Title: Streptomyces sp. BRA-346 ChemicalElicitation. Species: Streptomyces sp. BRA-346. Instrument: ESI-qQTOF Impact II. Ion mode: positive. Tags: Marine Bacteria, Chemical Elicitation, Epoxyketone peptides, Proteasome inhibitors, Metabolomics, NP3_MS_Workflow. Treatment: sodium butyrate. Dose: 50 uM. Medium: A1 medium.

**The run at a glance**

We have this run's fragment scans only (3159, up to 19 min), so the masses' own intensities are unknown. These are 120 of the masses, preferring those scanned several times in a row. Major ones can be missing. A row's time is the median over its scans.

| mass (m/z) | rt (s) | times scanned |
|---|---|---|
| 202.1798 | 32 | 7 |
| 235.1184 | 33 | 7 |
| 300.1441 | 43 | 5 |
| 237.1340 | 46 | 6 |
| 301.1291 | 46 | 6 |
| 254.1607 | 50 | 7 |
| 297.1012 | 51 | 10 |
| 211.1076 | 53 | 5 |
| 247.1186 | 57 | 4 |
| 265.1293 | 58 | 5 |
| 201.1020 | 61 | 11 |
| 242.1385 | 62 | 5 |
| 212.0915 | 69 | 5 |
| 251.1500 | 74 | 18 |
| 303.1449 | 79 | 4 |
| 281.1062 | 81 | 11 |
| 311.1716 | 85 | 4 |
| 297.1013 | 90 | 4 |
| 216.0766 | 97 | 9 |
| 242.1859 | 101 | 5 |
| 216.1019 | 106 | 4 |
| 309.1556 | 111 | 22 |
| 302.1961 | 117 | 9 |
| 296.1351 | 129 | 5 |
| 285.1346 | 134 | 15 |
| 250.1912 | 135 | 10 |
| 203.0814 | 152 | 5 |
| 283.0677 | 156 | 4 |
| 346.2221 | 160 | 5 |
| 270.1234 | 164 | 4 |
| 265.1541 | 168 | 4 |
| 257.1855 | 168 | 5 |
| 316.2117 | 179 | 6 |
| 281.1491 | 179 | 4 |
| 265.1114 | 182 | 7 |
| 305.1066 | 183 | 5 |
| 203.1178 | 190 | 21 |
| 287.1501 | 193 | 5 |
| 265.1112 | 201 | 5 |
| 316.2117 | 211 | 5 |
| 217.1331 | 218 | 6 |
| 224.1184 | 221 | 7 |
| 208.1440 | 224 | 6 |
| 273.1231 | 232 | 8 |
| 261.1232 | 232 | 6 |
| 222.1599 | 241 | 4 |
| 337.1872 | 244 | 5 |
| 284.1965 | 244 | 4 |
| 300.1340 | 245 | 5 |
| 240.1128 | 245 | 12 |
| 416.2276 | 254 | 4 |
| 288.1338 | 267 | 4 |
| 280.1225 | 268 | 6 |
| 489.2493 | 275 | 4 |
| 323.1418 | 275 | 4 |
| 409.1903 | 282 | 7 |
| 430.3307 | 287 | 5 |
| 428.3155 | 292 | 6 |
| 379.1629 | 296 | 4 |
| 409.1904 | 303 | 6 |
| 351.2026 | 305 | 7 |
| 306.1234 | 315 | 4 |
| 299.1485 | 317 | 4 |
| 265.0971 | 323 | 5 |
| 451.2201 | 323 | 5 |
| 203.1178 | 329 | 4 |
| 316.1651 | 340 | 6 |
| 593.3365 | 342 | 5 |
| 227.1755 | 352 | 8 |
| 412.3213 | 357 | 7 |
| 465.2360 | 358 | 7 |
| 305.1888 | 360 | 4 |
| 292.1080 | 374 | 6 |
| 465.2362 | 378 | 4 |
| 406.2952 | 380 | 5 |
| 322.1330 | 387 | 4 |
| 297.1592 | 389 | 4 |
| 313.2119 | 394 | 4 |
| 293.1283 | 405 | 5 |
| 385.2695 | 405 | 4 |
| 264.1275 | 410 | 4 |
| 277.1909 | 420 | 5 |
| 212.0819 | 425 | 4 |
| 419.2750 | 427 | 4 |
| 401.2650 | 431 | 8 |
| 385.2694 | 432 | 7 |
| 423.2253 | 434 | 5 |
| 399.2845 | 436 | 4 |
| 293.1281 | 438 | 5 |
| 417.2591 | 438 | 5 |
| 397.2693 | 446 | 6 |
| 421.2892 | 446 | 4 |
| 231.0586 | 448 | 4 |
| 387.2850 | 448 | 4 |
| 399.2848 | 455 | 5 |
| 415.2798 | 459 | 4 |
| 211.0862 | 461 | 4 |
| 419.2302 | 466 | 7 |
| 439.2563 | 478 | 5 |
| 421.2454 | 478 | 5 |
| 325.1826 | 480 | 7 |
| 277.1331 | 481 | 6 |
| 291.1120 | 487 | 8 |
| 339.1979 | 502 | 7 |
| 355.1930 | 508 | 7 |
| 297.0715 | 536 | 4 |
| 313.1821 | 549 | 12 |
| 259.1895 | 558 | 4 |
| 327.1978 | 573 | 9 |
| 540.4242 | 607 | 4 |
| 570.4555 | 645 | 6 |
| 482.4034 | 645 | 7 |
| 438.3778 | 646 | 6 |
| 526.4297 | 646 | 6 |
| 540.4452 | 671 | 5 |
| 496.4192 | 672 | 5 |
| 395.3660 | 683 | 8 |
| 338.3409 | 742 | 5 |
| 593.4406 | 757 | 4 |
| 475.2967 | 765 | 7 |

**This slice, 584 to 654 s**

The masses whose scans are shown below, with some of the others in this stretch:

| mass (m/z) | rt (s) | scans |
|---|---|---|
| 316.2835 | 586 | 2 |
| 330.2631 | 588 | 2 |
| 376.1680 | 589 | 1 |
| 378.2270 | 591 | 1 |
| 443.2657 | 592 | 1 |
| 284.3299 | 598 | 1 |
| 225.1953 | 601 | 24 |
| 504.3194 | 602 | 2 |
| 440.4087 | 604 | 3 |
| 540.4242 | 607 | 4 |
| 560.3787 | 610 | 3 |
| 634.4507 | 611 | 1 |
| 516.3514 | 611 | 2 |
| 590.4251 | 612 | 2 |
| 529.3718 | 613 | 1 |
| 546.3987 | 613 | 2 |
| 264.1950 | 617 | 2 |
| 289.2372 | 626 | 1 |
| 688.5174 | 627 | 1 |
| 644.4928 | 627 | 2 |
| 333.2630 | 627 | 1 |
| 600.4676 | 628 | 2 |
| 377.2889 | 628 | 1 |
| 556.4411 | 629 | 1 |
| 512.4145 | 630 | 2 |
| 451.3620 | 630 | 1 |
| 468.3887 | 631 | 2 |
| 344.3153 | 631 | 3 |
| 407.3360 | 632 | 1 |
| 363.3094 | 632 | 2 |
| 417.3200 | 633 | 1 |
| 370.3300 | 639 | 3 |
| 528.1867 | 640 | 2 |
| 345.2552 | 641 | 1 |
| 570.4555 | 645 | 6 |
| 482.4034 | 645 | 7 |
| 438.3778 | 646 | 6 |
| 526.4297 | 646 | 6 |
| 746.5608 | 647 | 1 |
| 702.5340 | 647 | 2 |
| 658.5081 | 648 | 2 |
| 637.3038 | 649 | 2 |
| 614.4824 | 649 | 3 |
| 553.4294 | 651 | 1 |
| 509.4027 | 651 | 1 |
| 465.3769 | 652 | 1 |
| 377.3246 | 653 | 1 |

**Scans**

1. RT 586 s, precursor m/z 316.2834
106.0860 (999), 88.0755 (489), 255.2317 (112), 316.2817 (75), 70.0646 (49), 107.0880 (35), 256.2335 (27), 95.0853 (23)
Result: Ion C18H38NO3+, likely [M+H]+ of C18H37NO3; structure open. Estimated probability 1.00.
Assigned peaks:
- 316.2817: C18H38NO3+ (precursor)
- 255.2317: C16H31O2+ loss of C2H7NO
- 106.0860: C4H12NO2+
- 88.0755: C4H10NO+
- 70.0646: C4H8N+

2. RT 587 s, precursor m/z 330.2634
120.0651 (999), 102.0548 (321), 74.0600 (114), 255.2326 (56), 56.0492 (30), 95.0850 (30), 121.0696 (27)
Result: Ion C18H36NO4+, likely [M+H]+ of C18H35NO4; structure open. Estimated probability 0.99. Class: Carboxylic acids and derivatives.
Assigned peaks:
- 255.2326: C16H31O2+ loss of C2H5NO2
- 120.0651: C4H10NO3+
- 102.0548: C4H8NO2+
- 74.0600: C3H8NO+
Candidates for C18H35NO4 [M+H]+, with the chance of each:
- 2-[2-hydroxyethyl(tetradecanoyl)amino]acetic acid, CCCCCCCCCCCCCC(=O)N(CCO)CC(=O)O, p=0.43
- Thr-C14:0, CCCCCCCCCCCCCC(=O)NC(C(=O)O)C(C)O, p=0.05
- something else, p=0.52

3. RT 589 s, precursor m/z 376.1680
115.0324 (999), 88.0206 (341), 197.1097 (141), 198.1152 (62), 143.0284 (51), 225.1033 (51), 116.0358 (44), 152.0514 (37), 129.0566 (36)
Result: Tentative composition C19H26N3O3S+. Estimated probability 0.51.
Assigned peaks:
- 225.1033: C14H13N2O+
- 197.1097: C10H17N2S+
- 115.0324: C4H7N2S+
- 88.0206: C3H6NS+

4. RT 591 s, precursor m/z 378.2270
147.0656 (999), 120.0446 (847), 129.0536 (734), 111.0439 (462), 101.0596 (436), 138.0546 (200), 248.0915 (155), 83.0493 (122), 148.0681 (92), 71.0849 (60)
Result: Tentative composition C21H32NO5+. Estimated probability 0.61.
Assigned peaks:
- 248.0915: C13H14NO4+
- 147.0656: C6H11O4+
- 138.0546: C7H8NO2+
- 129.0536: C6H9O3+
- 120.0446: C7H6NO+
- 111.0439: C6H7O2+
- 101.0596: C5H9O2+
- 83.0493: C5H7O+
- 71.0849: C5H11+

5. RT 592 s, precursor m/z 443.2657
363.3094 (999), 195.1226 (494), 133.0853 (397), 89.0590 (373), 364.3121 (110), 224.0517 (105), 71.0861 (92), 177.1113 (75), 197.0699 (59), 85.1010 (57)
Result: Likely CCCCCCCCCCCCOCCOCCOCCOCCOS(=O)(=O)O or a close isomer (C20H42O8S, [M+H]+). Estimated probability 0.71. Class: Organic sulfuric acids and derivatives.
Assigned peaks:
- 363.3094: C20H43O5+ loss of SO3
- 195.1226: C8H19O5+
- 177.1113: C8H17O4+
- 133.0853: C6H13O3+
- 89.0590: C4H9O2+
- 85.1010: C6H13+
- 71.0861: C5H11+

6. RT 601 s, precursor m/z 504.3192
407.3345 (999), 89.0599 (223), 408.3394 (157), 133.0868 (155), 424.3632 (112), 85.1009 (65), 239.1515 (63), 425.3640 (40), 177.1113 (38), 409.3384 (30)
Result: Likely C12-alkyl-5-ethoxy-sulfate, CCCCCCCCCCCCOCCOCCOCCOCCOCCOS(=O)(=O)O or a close isomer (C22H46O9S, [M+NH4]+). Estimated probability 0.71. Class: Organic sulfuric acids and derivatives.
Assigned peaks:
- 407.3345: C22H47O6+ loss of H3NO3S
- 133.0868: C6H13O3+
- 89.0599: C4H9O2+
- 85.1009: C6H13+

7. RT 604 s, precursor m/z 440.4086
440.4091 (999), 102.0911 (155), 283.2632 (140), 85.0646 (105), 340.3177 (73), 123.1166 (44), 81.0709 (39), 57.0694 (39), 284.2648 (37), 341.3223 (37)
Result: Ion C27H54NO3+, likely [M+H]+ of C27H53NO3; structure open. Estimated probability 0.93.
Assigned peaks:
- 440.4091: C27H54NO3+ (precursor)
- 283.2632: C18H35O2+
- 123.1166: C9H15+
- 102.0911: C5H12NO+
- 85.0646: C5H9O+
- 57.0694: C4H9+
Candidates for C27H53NO3 [M+H]+, with the chance of each:
- CCCCCCCCCCCCCCCC(=O)OCCN1C(C)(C)CC(O)CC1(C)C (in silico), p=0.20
- something else, p=0.80

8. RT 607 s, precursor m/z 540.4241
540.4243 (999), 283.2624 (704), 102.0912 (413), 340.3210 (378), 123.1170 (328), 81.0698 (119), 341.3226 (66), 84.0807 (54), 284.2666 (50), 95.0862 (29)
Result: Ion C31H58NO6+, likely [M+H]+ of C31H57NO6; structure open. Estimated probability 0.95. Class: Fatty Acyls.
Assigned peaks:
- 540.4243: C31H58NO6+ (precursor)
- 340.3210: C21H42NO2+
- 283.2624: C18H35O2+
- 123.1170: C9H15+
- 102.0912: C5H12NO+
- 95.0862: C7H11+
- 84.0807: C5H10N+
- 81.0698: C6H9+
Candidates for C31H57NO6 [M+H]+, with the chance of each:
- CCCCCCCCCCCCCCCC(=O)OCCN1C(C)(C)CC(OC(=O)CCC(=O)O)CC1(C)C (in silico), p=0.23
- something else, p=0.77

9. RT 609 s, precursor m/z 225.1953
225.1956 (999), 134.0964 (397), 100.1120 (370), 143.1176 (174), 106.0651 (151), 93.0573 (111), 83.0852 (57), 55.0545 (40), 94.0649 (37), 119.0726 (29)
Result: Ion formula C13H25N2O+; adduct and structure open. Estimated probability 1.00.
Assigned peaks:
- 225.1956: C13H25N2O+ (precursor)
- 143.1176: C7H15N2O+ loss of C6H10
- 106.0651: C7H8N+
- 100.1120: C6H14N+
- 94.0649: C6H8N+
- 93.0573: C6H7N+•
- 83.0852: C6H11+
- 55.0545: C4H7+

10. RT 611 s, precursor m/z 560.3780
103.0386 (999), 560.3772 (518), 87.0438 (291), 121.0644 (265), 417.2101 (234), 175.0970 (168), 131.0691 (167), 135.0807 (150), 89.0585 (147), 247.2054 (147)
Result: [M+NH4]+ of C29H50O9; a weak lead is CCCCCCCCCc1ccc(OCCOCCOCCOCCOCCOCCOCC(=O)O)cc1 or something close to it. Estimated probability 0.52.
Assigned peaks:
- 560.3772: C29H54NO9+ (precursor)
- 417.2101: C20H33O9+
- 247.2054: C17H27O+
- 175.0970: C8H15O4+
- 135.0807: C9H11O+
- 121.0644: C8H9O+
- 103.0386: C4H7O3+
- 87.0438: C4H7O2+
Candidates for C29H50O9 [M+NH4]+, with the chance of each:
- CCCCCCCCCc1ccc(OCCOCCOCCOCCOCCOCCOCC(=O)O)cc1, p=0.36
- CCC(C)CCC(CC)c1ccc(OCCOCCOCCOCCOCCOCCOCC(=O)O)cc1, p=0.08
- something else, p=0.56

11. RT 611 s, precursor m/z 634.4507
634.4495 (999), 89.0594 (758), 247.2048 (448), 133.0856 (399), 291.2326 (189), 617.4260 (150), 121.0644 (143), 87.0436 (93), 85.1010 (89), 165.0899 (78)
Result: [M+NH4]+ of Nonoxynol-9 (C33H60O10); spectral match. CCCCCCCCCc1ccc(OCCOCCOCCOCCOCCOCCOCCOCCOCCO)cc1.
Assigned peaks:
- 634.4495: C33H64NO10+ (precursor)
- 617.4260: C33H61O10+ loss of NH3
- 291.2326: C19H31O2+ (piece *CCOCCOc1ccc(CCCCCCCCC)cc1)
- 247.2048: C17H27O+ (piece *CCOc1ccc(CCCCCCCCC)cc1)
- 133.0856: C6H13O3+ (piece *CCOCCOCCO)
- 121.0644: C8H9O+
- 89.0594: C4H9O2+ (piece *CCOCCO)
- 87.0436: C4H7O2+
- 85.1010: C6H13+ (piece *CCCCCC)

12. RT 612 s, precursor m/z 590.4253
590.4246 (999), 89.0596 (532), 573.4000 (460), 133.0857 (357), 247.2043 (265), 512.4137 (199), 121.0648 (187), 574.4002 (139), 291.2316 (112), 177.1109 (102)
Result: [M+NH4]+ of C31H56O9; a weak lead is CCCCCCCCCc1ccc(OCCOCCOCCOCCOCCOCCOCCOCCO)cc1 or something close to it. Estimated probability 0.52. Class: Phenol ethers.
Assigned peaks:
- 590.4246: C31H60NO9+ (precursor)
- 573.4000: C31H57O9+ loss of NH3
- 291.2316: C19H31O2+
- 247.2043: C17H27O+
- 121.0648: C8H9O+
Candidates for C31H56O9 [M+NH4]+, with the chance of each:
- CCCCCCCCCc1ccc(OCCOCCOCCOCCOCCOCCOCCOCCO)cc1, p=0.42
- CCCCCCC(C)(C)c1ccc(OCCOCCOCCOCCOCCOCCOCCOCCO)cc1, p=0.07
- CCC(C)CCC(CC)c1ccc(OCCOCCOCCOCCOCCOCCOCCOCCO)cc1, p=0.03
- something else, p=0.48

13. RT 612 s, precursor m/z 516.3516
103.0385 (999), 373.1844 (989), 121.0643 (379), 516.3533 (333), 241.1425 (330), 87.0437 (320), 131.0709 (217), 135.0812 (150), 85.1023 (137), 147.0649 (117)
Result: [M+NH4]+ of C27H46O8; a weak lead is CCCCCCCCCc1ccc(OCCOCCOCCOCCOCCOCC(=O)O)cc1 or something close to it. Estimated probability 0.52.
Assigned peaks:
- 516.3533: C27H50NO8+ (precursor)
- 373.1844: C18H29O8+
- 241.1425: C13H21O4+
- 147.0649: C6H11O4+
- 135.0812: C9H11O+
- 131.0709: C6H11O3+
- 121.0643: C8H9O+
- 103.0385: C4H7O3+
- 87.0437: C4H7O2+
Candidates for C27H46O8 [M+NH4]+, with the chance of each:
- CCCCCCCCCc1ccc(OCCOCCOCCOCCOCCOCC(=O)O)cc1, p=0.42
- CCC(C)CCC(CC)c1ccc(OCCOCCOCCOCCOCCOCC(=O)O)cc1, p=0.08
- something else, p=0.50

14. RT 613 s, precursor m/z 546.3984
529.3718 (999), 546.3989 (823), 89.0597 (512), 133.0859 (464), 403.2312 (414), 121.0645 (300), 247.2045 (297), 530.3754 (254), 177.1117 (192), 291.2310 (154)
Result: [M+NH4]+ of C29H52O8; a weak lead is CCCCCCCCCc1ccc(OCCOCCOCCOCCOCCOCCOCCO)cc1 or something close to it. Estimated probability 0.52. Class: Benzene and substituted derivatives.
Assigned peaks:
- 546.3989: C29H56NO8+ (precursor)
- 529.3718: C29H53O8+ loss of NH3
- 403.2312: C20H35O8+
- 291.2310: C19H31O2+
- 247.2045: C17H27O+
- 121.0645: C8H9O+
Candidates for C29H52O8 [M+NH4]+, with the chance of each:
- CCCCCCCCCc1ccc(OCCOCCOCCOCCOCCOCCOCCO)cc1, p=0.22
- CCCCCCC(C)(C)c1ccc(OCCOCCOCCOCCOCCOCCOCCO)cc1, p=0.18
- something else, p=0.60

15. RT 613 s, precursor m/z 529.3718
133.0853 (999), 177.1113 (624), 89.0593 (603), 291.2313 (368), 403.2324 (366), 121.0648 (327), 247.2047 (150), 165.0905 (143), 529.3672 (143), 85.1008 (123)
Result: Appears at about the same time as scan 14, and together they fit one molecule, C29H52O8, as [M+NH4]+ there and [M+H]+ here. That would make the ion C29H53O8+.
Assigned peaks:
- 529.3672: C29H53O8+ (precursor)
- 403.2324: C20H35O8+
- 291.2313: C19H31O2+
- 247.2047: C17H27O+
- 165.0905: C10H13O2+
- 121.0648: C8H9O+
- 85.1008: C6H13+
Candidates for C29H52O8 [M+H]+, with the chance of each:
- CCCCCCC(C)(C)c1ccc(OCCOCCOCCOCCOCCOCCOCCO)cc1, p=0.09
- CCCCCCCCCc1ccc(OCCOCCOCCOCCOCCOCCOCCO)cc1, p=0.08
- something else, p=0.83

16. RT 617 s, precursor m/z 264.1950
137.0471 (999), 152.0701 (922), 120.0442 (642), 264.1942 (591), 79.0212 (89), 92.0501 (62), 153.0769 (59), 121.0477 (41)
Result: Ion C16H26NO2+, likely [M+H]+ of C16H25NO2; structure open. Estimated probability 0.96.
Assigned peaks:
- 264.1942: C16H26NO2+ (precursor)
- 152.0701: C8H10NO2+
- 137.0471: C7H7NO2+•
- 120.0442: C7H6NO+
- 92.0501: C6H6N+

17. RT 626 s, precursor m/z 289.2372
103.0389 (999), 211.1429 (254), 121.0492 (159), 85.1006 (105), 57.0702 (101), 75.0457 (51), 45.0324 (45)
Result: Ion C16H33O4+, likely [M+H]+ of C16H32O4; structure open. Estimated probability 0.94.
Assigned peaks:
- 121.0492: C4H9O4+
- 103.0389: C4H7O3+
- 85.1006: C6H13+
- 57.0702: C4H9+
Candidates for C16H32O4 [M+H]+, with the chance of each:
- dodecyl 2-(2-hydroxyethoxy)acetate, CCCCCCCCCCCCOC(=O)COCCO, p=0.12
- something else, p=0.88

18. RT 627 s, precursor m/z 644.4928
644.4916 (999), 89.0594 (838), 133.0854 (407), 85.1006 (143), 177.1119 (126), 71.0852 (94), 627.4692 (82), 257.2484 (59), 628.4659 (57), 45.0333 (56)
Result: [M+NH4]+ of C32H66O11; a weak lead is CCCCCCCCCCCCOCCOCCOCCOCCOCCOCCOCCOCCOCCOCCO or something close to it. Estimated probability 0.65.
Assigned peaks:
- 644.4916: C32H70NO11+ (precursor)
- 628.4659: C31H66NO11+ loss of CH4
- 627.4692: C32H67O11+ loss of NH3
- 257.2484: C16H33O2+
- 177.1119: C8H17O4+
- 133.0854: C6H13O3+
- 89.0594: C4H9O2+
- 85.1006: C6H13+
- 71.0852: C5H11+
- 45.0333: C2H5O+

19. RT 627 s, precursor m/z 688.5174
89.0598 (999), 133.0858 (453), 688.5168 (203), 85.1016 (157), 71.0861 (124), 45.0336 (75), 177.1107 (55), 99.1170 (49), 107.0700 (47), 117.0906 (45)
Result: [M+NH4]+ of C34H70O12; a weak lead is CCCCCCCCCCCCOCCOCCOCCOCCOCCOCCOCCOCCOCCOCCOCCO or something close to it. Estimated probability 0.56. Class: Organooxygen compounds.
Assigned peaks:
- 688.5168: C34H74NO12+ (precursor)
- 133.0858: C6H13O3+
- 117.0906: C6H13O2+
- 107.0700: C4H11O3+
- 99.1170: C7H15+
- 89.0598: C4H9O2+
- 85.1016: C6H13+
- 71.0861: C5H11+
- 45.0336: C2H5O+

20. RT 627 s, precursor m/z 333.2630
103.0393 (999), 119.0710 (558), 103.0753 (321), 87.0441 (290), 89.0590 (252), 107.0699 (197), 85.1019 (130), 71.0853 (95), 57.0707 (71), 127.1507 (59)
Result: Ion C18H37O5+, likely [M+H]+ of C18H36O5; structure open. Estimated probability 0.98.
Assigned peaks:
- 119.0710: C5H11O3+
- 107.0699: C4H11O3+
- 103.0753: C5H11O2+
- 103.0393: C4H7O3+
- 87.0441: C4H7O2+
- 85.1019: C6H13+
- 71.0853: C5H11+
- 57.0707: C4H9+

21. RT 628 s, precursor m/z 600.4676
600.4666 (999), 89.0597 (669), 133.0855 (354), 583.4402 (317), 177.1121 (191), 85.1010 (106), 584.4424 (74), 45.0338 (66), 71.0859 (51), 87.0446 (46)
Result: [M+NH4]+ of Polidocanol (C30H62O10); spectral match. CCCCCCCCCCCCOCCOCCOCCOCCOCCOCCOCCOCCOCCO Branching and double-bond position are not determined by this spectrum. Belongs to Organic oxygen compounds > Organooxygen compounds.
Assigned peaks:
- 600.4666: C30H66NO10+ (precursor)
- 583.4402: C30H63O10+ loss of NH3
- 177.1121: C8H17O4+
- 133.0855: C6H13O3+
- 89.0597: C4H9O2+
- 87.0446: C4H7O2+
- 85.1010: C6H13+
- 71.0859: C5H11+
- 45.0338: C2H5O+

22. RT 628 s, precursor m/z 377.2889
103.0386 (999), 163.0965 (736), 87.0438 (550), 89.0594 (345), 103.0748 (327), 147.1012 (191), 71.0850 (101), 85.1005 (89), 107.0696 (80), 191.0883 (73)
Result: Ion C20H41O6+, likely [M+H]+ of C20H40O6; structure open. Estimated probability 0.99.
Assigned peaks:
- 163.0965: C7H15O4+
- 147.1012: C7H15O3+
- 107.0696: C4H11O3+
- 103.0748: C5H11O2+
- 103.0386: C4H7O3+
- 89.0594: C4H9O2+
- 87.0438: C4H7O2+
- 85.1005: C6H13+
- 71.0850: C5H11+
Candidates for C20H40O6 [M+H]+, with the chance of each:
- 2-[2-[2-(2-dodecoxyethoxy)ethoxy]ethoxy]acetic acid, CCCCCCCCCCCCOCCOCCOCCOCC(=O)O, p=0.23
- something else, p=0.77

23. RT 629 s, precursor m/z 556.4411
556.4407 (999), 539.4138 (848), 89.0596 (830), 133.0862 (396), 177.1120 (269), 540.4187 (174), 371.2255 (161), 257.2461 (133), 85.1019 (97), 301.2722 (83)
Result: [M+NH4]+ of C28H58O9; a weak lead is Octaethylene glycol monododecyl ether, CCCCCCCCCCCCOCCOCCOCCOCCOCCOCCOCCOCCO or something close to it. Estimated probability 0.63. Class: Organooxygen compounds.
Assigned peaks:
- 556.4407: C28H62NO9+ (precursor)
- 539.4138: C28H59O9+ loss of NH3
- 371.2255: C16H35O9+
- 301.2722: C18H37O3+
- 257.2461: C16H33O2+
- 177.1120: C8H17O4+
- 133.0862: C6H13O3+
- 89.0596: C4H9O2+
- 85.1019: C6H13+

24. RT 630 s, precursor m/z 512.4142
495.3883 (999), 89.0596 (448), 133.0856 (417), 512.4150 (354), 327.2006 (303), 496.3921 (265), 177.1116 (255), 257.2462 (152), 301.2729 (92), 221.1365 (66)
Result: [M+NH4]+ of C26H54O8; a weak lead is Dodecylheptaglycol, CCCCCCCCCCCCOCCOCCOCCOCCOCCOCCOCCO or something close to it. Estimated probability 0.69. Class: Organooxygen compounds.
Assigned peaks:
- 512.4150: C26H58NO8+ (precursor)
- 495.3883: C26H55O8+ loss of NH3
- 327.2006: C14H31O8+
- 257.2462: C16H33O2+
- 177.1116: C8H17O4+
- 133.0856: C6H13O3+
- 89.0596: C4H9O2+

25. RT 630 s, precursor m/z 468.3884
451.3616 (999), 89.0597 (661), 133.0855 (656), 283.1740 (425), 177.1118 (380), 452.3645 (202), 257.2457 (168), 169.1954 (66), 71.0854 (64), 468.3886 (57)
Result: [M+NH4]+ of C24H50O7; a weak lead is Hexaethylene glycol monododecyl ether, CCCCCCCCCCCCOCCOCCOCCOCCOCCOCCO or something close to it. Estimated probability 0.70. Class: Organooxygen compounds.
Assigned peaks:
- 468.3886: C24H54NO7+ (precursor)
- 451.3616: C24H51O7+ loss of NH3
- 283.1740: C12H27O7+
- 169.1954: C12H25+
- 71.0854: C5H11+

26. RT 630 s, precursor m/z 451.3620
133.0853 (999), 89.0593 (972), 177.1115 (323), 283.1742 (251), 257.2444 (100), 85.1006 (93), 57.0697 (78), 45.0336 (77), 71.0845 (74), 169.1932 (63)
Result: Comes out with scan 25, and the two masses fit one molecule, C24H50O7, as [M+NH4]+ there and [M+H]+ here. [M+H]+ of C24H50O7; a weak lead is Hexaethylene glycol monododecyl ether, CCCCCCCCCCCCOCCOCCOCCOCCOCCOCCO or something close to it. Estimated probability 0.55. Class: Organooxygen compounds.
Assigned peaks:
- 283.1742: C12H27O7+
- 85.1006: C6H13+
- 71.0845: C5H11+
- 57.0697: C4H9+
- 45.0336: C2H5O+

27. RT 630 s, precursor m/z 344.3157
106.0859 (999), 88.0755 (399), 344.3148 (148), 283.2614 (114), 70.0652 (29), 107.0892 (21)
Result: Likely N,N-bis(2-hydroxyethyl)hexadecanamide, CCCCCCCCCCCCCCCC(=O)N(CCO)CCO or a close isomer (C20H41NO3, [M+H]+). Estimated probability 0.78. Class: Fatty Acyls.
Assigned peaks:
- 344.3148: C20H42NO3+ (precursor)
- 283.2614: C18H35O2+ loss of C2H7NO
- 106.0859: C4H12NO2+
- 88.0755: C4H10NO+

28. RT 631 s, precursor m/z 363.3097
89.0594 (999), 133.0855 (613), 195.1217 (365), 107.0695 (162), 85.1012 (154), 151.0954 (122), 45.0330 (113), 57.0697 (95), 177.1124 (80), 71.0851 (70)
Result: Likely 3,6,9,12-Tetraoxatetracosan-1-ol, CCCCCCCCCCCCOCCOCCOCCOCCO or a close isomer (C20H42O5, [M+H]+). Estimated probability 0.87. Class: Organooxygen compounds.
Assigned peaks:
- 195.1217: C8H19O5+
- 107.0695: C4H11O3+
- 85.1012: C6H13+
- 71.0851: C5H11+
- 57.0697: C4H9+
- 45.0330: C2H5O+

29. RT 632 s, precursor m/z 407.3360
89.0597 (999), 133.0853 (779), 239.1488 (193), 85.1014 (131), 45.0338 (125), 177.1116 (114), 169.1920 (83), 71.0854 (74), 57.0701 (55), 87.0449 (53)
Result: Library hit: Laureth-5; C22H46O6; [M+H]+; C(COCCOCCOCCCCCCCCCCCC)OCCOCCO. Chain, branch and double-bond positions are not determined.
Assigned peaks:
- 239.1488: C10H23O6+
- 87.0449: C4H7O2+
- 85.1014: C6H13+
- 71.0854: C5H11+
- 57.0701: C4H9+
- 45.0338: C2H5O+

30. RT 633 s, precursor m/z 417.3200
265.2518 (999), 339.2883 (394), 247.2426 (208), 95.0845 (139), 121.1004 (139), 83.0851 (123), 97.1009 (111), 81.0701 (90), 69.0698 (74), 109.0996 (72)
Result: Ion C23H45O6+, likely [M+H]+ of C23H44O6; structure open. Estimated probability 0.98.
Assigned peaks:
- 339.2883: C21H39O3+ loss of C2H6O3
- 265.2518: C18H33O+
- 121.1004: C9H13+
- 97.1009: C7H13+
- 95.0845: C7H11+
- 83.0851: C6H11+
- 81.0701: C6H9+
- 69.0698: C5H9+

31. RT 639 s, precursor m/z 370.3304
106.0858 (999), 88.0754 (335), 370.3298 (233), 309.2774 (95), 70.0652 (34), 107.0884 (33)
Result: Level 3: C22H43NO3 | [M+H]+ | FA 18:1 amide of diethanolamine or isomer. Double-bond position and branching are not determined. (N-acyl amide).
Assigned peaks:
- 370.3298: C22H44NO3+ (precursor)
- 309.2774: C20H37O2+ loss of C2H7NO
- 106.0858: C4H12NO2+
- 88.0754: C4H10NO+
- 70.0652: C4H8N+

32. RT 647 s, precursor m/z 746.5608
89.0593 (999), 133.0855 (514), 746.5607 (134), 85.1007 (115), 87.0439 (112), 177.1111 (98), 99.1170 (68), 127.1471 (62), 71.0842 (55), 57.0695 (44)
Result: [M+NH4]+ of C37H76O13; a weak lead is CCCCCCCCCCCCCOCCOCCOCCOCCOCCOCCOCCOCCOCCOCCOCCOCCO or something close to it. Estimated probability 0.50.
Assigned peaks:
- 746.5607: C37H80NO13+ (precursor)
- 177.1111: C8H17O4+
- 133.0855: C6H13O3+
- 99.1170: C7H15+
- 89.0593: C4H9O2+
- 87.0439: C4H7O2+
- 85.1007: C6H13+
- 57.0695: C4H9+
Candidates for C37H76O13 [M+NH4]+, with the chance of each:
- CCCCCCCCCCCCCOCCOCCOCCOCCOCCOCCOCCOCCOCCOCCOCCOCCO, p=0.37
- CC(C)CCCCCCCCCCOCCOCCOCCOCCOCCOCCOCCOCCOCCOCCOCCOCCO, p=0.04
- something else, p=0.59

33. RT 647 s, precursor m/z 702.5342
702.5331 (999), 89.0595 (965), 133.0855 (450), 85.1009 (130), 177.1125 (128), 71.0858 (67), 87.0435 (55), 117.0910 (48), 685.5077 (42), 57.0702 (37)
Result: Ion C35H76NO12+, likely [M+NH4]+ of C35H72O12; structure open. Estimated probability 0.95.
Assigned peaks:
- 702.5331: C35H76NO12+ (precursor)
- 685.5077: C35H73O12+ loss of NH3
- 177.1125: C8H17O4+
- 133.0855: C6H13O3+
- 117.0910: C6H13O2+
- 89.0595: C4H9O2+
- 87.0435: C4H7O2+
- 85.1009: C6H13+
- 71.0858: C5H11+

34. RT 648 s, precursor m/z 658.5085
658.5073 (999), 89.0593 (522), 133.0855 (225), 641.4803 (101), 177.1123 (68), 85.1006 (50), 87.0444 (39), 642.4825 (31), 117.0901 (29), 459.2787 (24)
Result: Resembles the [M+NH4]+ spectrum of Polidocanol (CCCCCCCCCCCCOCCOCCOCCOCCOCCOCCOCCOCCOCCO, m/z 600.4681); the precursor differs by +C3H6O. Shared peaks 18, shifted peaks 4. So [M+NH4]+ of C33H68O11. The scaffold is a hypothesis.
Assigned peaks:
- 658.5073: C33H72NO11+ (precursor)
- 641.4803: C33H69O11+ loss of NH3
- 177.1123: C8H17O4+
- 133.0855: C6H13O3+
- 117.0901: C6H13O2+
- 89.0593: C4H9O2+
- 87.0444: C4H7O2+
- 85.1006: C6H13+

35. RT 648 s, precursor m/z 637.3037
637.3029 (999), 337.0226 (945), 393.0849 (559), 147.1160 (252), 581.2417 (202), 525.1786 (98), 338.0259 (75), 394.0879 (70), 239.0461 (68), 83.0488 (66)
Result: Ion C33H51O8P2+, likely [M+H]+ of C33H50O8P2; structure open. This scan alone may not settle the call. Estimated probability 0.74.
Assigned peaks:
- 637.3029: C33H51O8P2+ (precursor)
- 581.2417: C29H43O8P2+ loss of C4H8
- 525.1786: C25H35O8P2+
- 393.0849: C15H23O8P2+
- 337.0226: C11H15O8P2+
- 239.0461: C11H12O4P+
- 147.1160: C11H15+
- 83.0488: C5H7O+
Candidates for C33H50O8P2 [M+H]+, with the chance of each:
- CC(C)(C)c1ccc(OP2(=O)OCC3(CO2)COP(=O)(Oc2ccc(C(C)(C)C)cc2C(C)(C)C)OC3)c(C(C)(C)C)c1, p=0.35
- something else, p=0.65

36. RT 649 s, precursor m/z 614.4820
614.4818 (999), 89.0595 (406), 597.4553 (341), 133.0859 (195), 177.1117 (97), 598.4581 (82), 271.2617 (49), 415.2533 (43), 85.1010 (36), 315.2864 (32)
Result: [M+NH4]+ of C31H64O10; a weak lead is CCCCCCCCCCCCCOCCOCCOCCOCCOCCOCCOCCOCCOCCO or something close to it. Estimated probability 0.51. Class: Organooxygen compounds.
Assigned peaks:
- 614.4818: C31H68NO10+ (precursor)
- 597.4553: C31H65O10+ loss of NH3
- 415.2533: C18H39O10+
- 271.2617: C17H35O2+
- 177.1117: C8H17O4+
- 133.0859: C6H13O3+
- 89.0595: C4H9O2+
- 85.1010: C6H13+
Candidates for C31H64O10 [M+NH4]+, with the chance of each:
- CCCCCCCCCCCCCOCCOCCOCCOCCOCCOCCOCCOCCOCCO, p=0.37
- CC(C)CCCCCCCCCCOCCOCCOCCOCCOCCOCCOCCOCCOCCO, p=0.06
- CCCCCCCCCCC(C)COCCOCCOCCOCCOCCOCCOCCOCCOCCO, p=0.04
- something else, p=0.53

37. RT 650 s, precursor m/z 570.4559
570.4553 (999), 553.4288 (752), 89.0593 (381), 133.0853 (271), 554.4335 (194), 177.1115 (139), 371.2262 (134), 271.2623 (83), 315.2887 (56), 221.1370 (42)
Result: Ion C29H64NO9+, likely [M+NH4]+ of C29H60O9; structure open. Estimated probability 0.97. Class: Organooxygen compounds.
Assigned peaks:
- 570.4553: C29H64NO9+ (precursor)
- 553.4288: C29H61O9+ loss of NH3
- 371.2262: C16H35O9+
- 271.2623: C17H35O2+
- 221.1370: C10H21O5+
- 177.1115: C8H17O4+
- 133.0853: C6H13O3+
- 89.0593: C4H9O2+
Candidates for C29H60O9 [M+NH4]+, with the chance of each:
- CCCCCCCCCCCCCOCCOCCOCCOCCOCCOCCOCCOCCO, p=0.33
- CC(C)CCCCCCCCCCOCCOCCOCCOCCOCCOCCOCCOCCO, p=0.07
- something else, p=0.60

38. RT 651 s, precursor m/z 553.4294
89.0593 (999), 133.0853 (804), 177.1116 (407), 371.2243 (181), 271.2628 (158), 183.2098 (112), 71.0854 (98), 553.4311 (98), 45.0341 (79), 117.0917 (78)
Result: Ion C29H61O9+, likely [M+H]+ of C29H60O9; structure open. Estimated probability 0.80.
Assigned peaks:
- 553.4311: C29H61O9+ (precursor)
- 271.2628: C17H35O2+
- 183.2098: C13H27+
- 177.1116: C8H17O4+
- 133.0853: C6H13O3+
- 117.0917: C6H13O2+
- 89.0593: C4H9O2+
- 71.0854: C5H11+
- 45.0341: C2H5O+
Candidates for C29H60O9 [M+H]+, with the chance of each:
- CCCCCCCCCCCC(C)OCCOCCOCCOCCOCCOCCOCCOCCO, p=0.14
- CCCCCCCCCCCCCOCCOCCOCCOCCOCCOCCOCCOCCO, p=0.11
- something else, p=0.75

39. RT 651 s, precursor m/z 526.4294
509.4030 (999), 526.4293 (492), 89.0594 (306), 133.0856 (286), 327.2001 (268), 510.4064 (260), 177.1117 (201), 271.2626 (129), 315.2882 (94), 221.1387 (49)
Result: Ion C27H60NO8+, likely [M+NH4]+ of C27H56O8; structure open. Estimated probability 0.92. Class: Organooxygen compounds.
Assigned peaks:
- 526.4293: C27H60NO8+ (precursor)
- 509.4030: C27H57O8+ loss of NH3
- 327.2001: C14H31O8+
- 271.2626: C17H35O2+
Candidates for C27H56O8 [M+NH4]+, with the chance of each:
- CCCCCCCCCCCCCOCCOCCOCCOCCOCCOCCOCCO, p=0.23
- CC(C)CCCCCCCCCCOCCOCCOCCOCCOCCOCCOCCO, p=0.16
- something else, p=0.61

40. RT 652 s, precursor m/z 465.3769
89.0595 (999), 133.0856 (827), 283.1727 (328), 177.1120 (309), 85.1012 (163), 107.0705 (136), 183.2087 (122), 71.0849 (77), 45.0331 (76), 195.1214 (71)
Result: [M+H]+ of C25H52O7; a weak lead is CCCCCCCCCCCCCOCCOCCOCCOCCOCCOCCO or something close to it. Estimated probability 0.50. Class: Organooxygen compounds.
Assigned peaks:
- 107.0705: C4H11O3+
- 85.1012: C6H13+
- 71.0849: C5H11+
- 45.0331: C2H5O+
Candidates for C25H52O7 [M+H]+, with the chance of each:
- CCCCCCCCCCCCCOCCOCCOCCOCCOCCOCCO, p=0.42
- CC(C)CCCCCCCCCCOCCOCCOCCOCCOCCOCCO, p=0.05
- something else, p=0.53

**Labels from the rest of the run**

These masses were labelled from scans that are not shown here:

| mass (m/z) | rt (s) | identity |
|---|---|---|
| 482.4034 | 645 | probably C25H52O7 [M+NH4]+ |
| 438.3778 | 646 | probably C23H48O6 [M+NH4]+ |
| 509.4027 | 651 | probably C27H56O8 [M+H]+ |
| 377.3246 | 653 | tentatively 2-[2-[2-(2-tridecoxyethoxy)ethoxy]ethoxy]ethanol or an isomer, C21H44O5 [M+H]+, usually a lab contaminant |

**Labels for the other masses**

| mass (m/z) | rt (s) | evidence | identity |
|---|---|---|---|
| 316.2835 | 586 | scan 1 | probably C18H37NO3 [M+H]+ |
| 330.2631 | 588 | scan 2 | probably C18H35NO4 [M+H]+ |
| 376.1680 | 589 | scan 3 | tentatively C19H26N3O3S+ |
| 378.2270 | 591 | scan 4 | tentatively C21H32NO5+ |
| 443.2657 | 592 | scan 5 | likely CCCCCCCCCCCCOCCOCCOCCOCCOS(=O)(=O)O or an isomer, C20H42O8S [M+H]+, usually a lab contaminant |
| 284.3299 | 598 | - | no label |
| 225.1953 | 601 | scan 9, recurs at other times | C13H25N2O+ (perhaps background, or a peak's tail) |
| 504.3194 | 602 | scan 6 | likely C12-alkyl-5-ethoxy-sulfate or an isomer, C22H46O9S [M+NH4]+, usually a lab contaminant |
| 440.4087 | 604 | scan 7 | probably C27H53NO3 [M+H]+ |
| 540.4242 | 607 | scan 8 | probably C31H57NO6 [M+H]+ |
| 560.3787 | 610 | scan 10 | tentatively CCCCCCCCCc1ccc(OCCOCCOCCOCCOCCOCCOCC(=O)O)cc1 or an isomer, C29H50O9 [M+NH4]+, usually a lab contaminant |
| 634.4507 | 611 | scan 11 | putatively Nonoxynol-9, C33H60O10 [M+NH4]+, usually a lab contaminant |
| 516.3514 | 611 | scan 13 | tentatively CCCCCCCCCc1ccc(OCCOCCOCCOCCOCCOCC(=O)O)cc1 or an isomer, C27H46O8 [M+NH4]+, usually a lab contaminant |
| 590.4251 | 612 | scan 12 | tentatively CCCCCCCCCc1ccc(OCCOCCOCCOCCOCCOCCOCCOCCO)cc1 or an isomer, C31H56O9 [M+NH4]+, usually a lab contaminant |
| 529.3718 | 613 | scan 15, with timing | probably [M+H]+ of the molecule that gives 546.3987 (tentatively CCCCCCCCCc1ccc(OCCOCCOCCOCCOCCOCCOCCO)cc1 or an isomer), usually a lab contaminant |
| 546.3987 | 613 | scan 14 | tentatively CCCCCCCCCc1ccc(OCCOCCOCCOCCOCCOCCOCCO)cc1 or an isomer, C29H52O8 [M+NH4]+, usually a lab contaminant |
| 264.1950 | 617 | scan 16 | probably C16H25NO2 [M+H]+ |
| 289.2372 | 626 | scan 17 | probably C16H32O4 [M+H]+ |
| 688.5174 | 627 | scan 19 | tentatively CCCCCCCCCCCCOCCOCCOCCOCCOCCOCCOCCOCCOCCOCCOCCO or an isomer, C34H70O12 [M+NH4]+, usually a lab contaminant |
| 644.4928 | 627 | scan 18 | tentatively CCCCCCCCCCCCOCCOCCOCCOCCOCCOCCOCCOCCOCCOCCO or an isomer, C32H66O11 [M+NH4]+, usually a lab contaminant |
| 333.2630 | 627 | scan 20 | probably C18H36O5 [M+H]+ |
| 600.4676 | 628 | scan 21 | putatively Polidocanol or an isomer, C30H62O10 [M+NH4]+, usually a lab contaminant |
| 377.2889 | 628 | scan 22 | probably C20H40O6 [M+H]+ |
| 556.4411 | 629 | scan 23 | tentatively Octaethylene glycol monododecyl ether or an isomer, C28H58O9 [M+NH4]+, usually a lab contaminant |
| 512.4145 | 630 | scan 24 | tentatively Dodecylheptaglycol or an isomer, C26H54O8 [M+NH4]+, usually a lab contaminant |
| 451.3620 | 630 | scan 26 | tentatively Hexaethylene glycol monododecyl ether or an isomer, C24H50O7 [M+H]+, usually a lab contaminant |
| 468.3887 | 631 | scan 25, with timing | probably [M+NH4]+ of the molecule that gives 451.3620 (tentatively Hexaethylene glycol monododecyl ether or an isomer), usually a lab contaminant |
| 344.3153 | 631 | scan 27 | likely N,N-bis(2-hydroxyethyl)hexadecanamide or an isomer, C20H41NO3 [M+H]+, usually a lab contaminant |
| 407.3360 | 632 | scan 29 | putatively Laureth-5 or an isomer, C22H46O6 [M+H]+, usually a lab contaminant |
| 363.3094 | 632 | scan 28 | likely 3,6,9,12-Tetraoxatetracosan-1-ol or an isomer, C20H42O5 [M+H]+, usually a lab contaminant |
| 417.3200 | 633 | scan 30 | probably C23H44O6 [M+H]+ |
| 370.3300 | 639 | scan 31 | tentatively FA 18:1 amide of diethanolamine or an isomer, C22H43NO3 [M+H]+, usually a lab contaminant |
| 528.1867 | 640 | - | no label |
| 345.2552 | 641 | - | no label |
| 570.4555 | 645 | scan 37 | probably C29H60O9 [M+NH4]+ |
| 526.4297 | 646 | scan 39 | probably C27H56O8 [M+NH4]+ |
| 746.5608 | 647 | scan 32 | tentatively CCCCCCCCCCCCCOCCOCCOCCOCCOCCOCCOCCOCCOCCOCCOCCOCCO or an isomer, C37H76O13 [M+NH4]+, usually a lab contaminant |
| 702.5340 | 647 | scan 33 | probably C35H72O12 [M+NH4]+ |
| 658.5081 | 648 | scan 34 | probably C33H68O11 [M+NH4]+ |
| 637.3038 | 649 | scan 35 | probably C33H50O8P2 [M+H]+ |
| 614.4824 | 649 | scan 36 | tentatively CCCCCCCCCCCCCOCCOCCOCCOCCOCCOCCOCCOCCOCCO or an isomer, C31H64O10 [M+NH4]+, usually a lab contaminant |
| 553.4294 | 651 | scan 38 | probably C29H60O9 [M+H]+ |
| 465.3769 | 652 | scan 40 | tentatively CCCCCCCCCCCCCOCCOCCOCCOCCOCCOCCO or an isomer, C25H52O7 [M+H]+, usually a lab contaminant |

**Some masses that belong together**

- At 613 s, 2 masses probably come from one molecule, tentatively CCCCCCCCCc1ccc(OCCOCCOCCOCCOCCOCCOCCO)cc1 or an isomer (C29H52O8), usually a lab contaminant: 546.3987 [M+NH4]+ and 529.3718 [M+H]+.
- At 630 s, 2 masses probably come from one molecule, tentatively Hexaethylene glycol monododecyl ether or an isomer (C24H50O7), usually a lab contaminant: 451.3620 [M+H]+ and 468.3887 [M+NH4]+.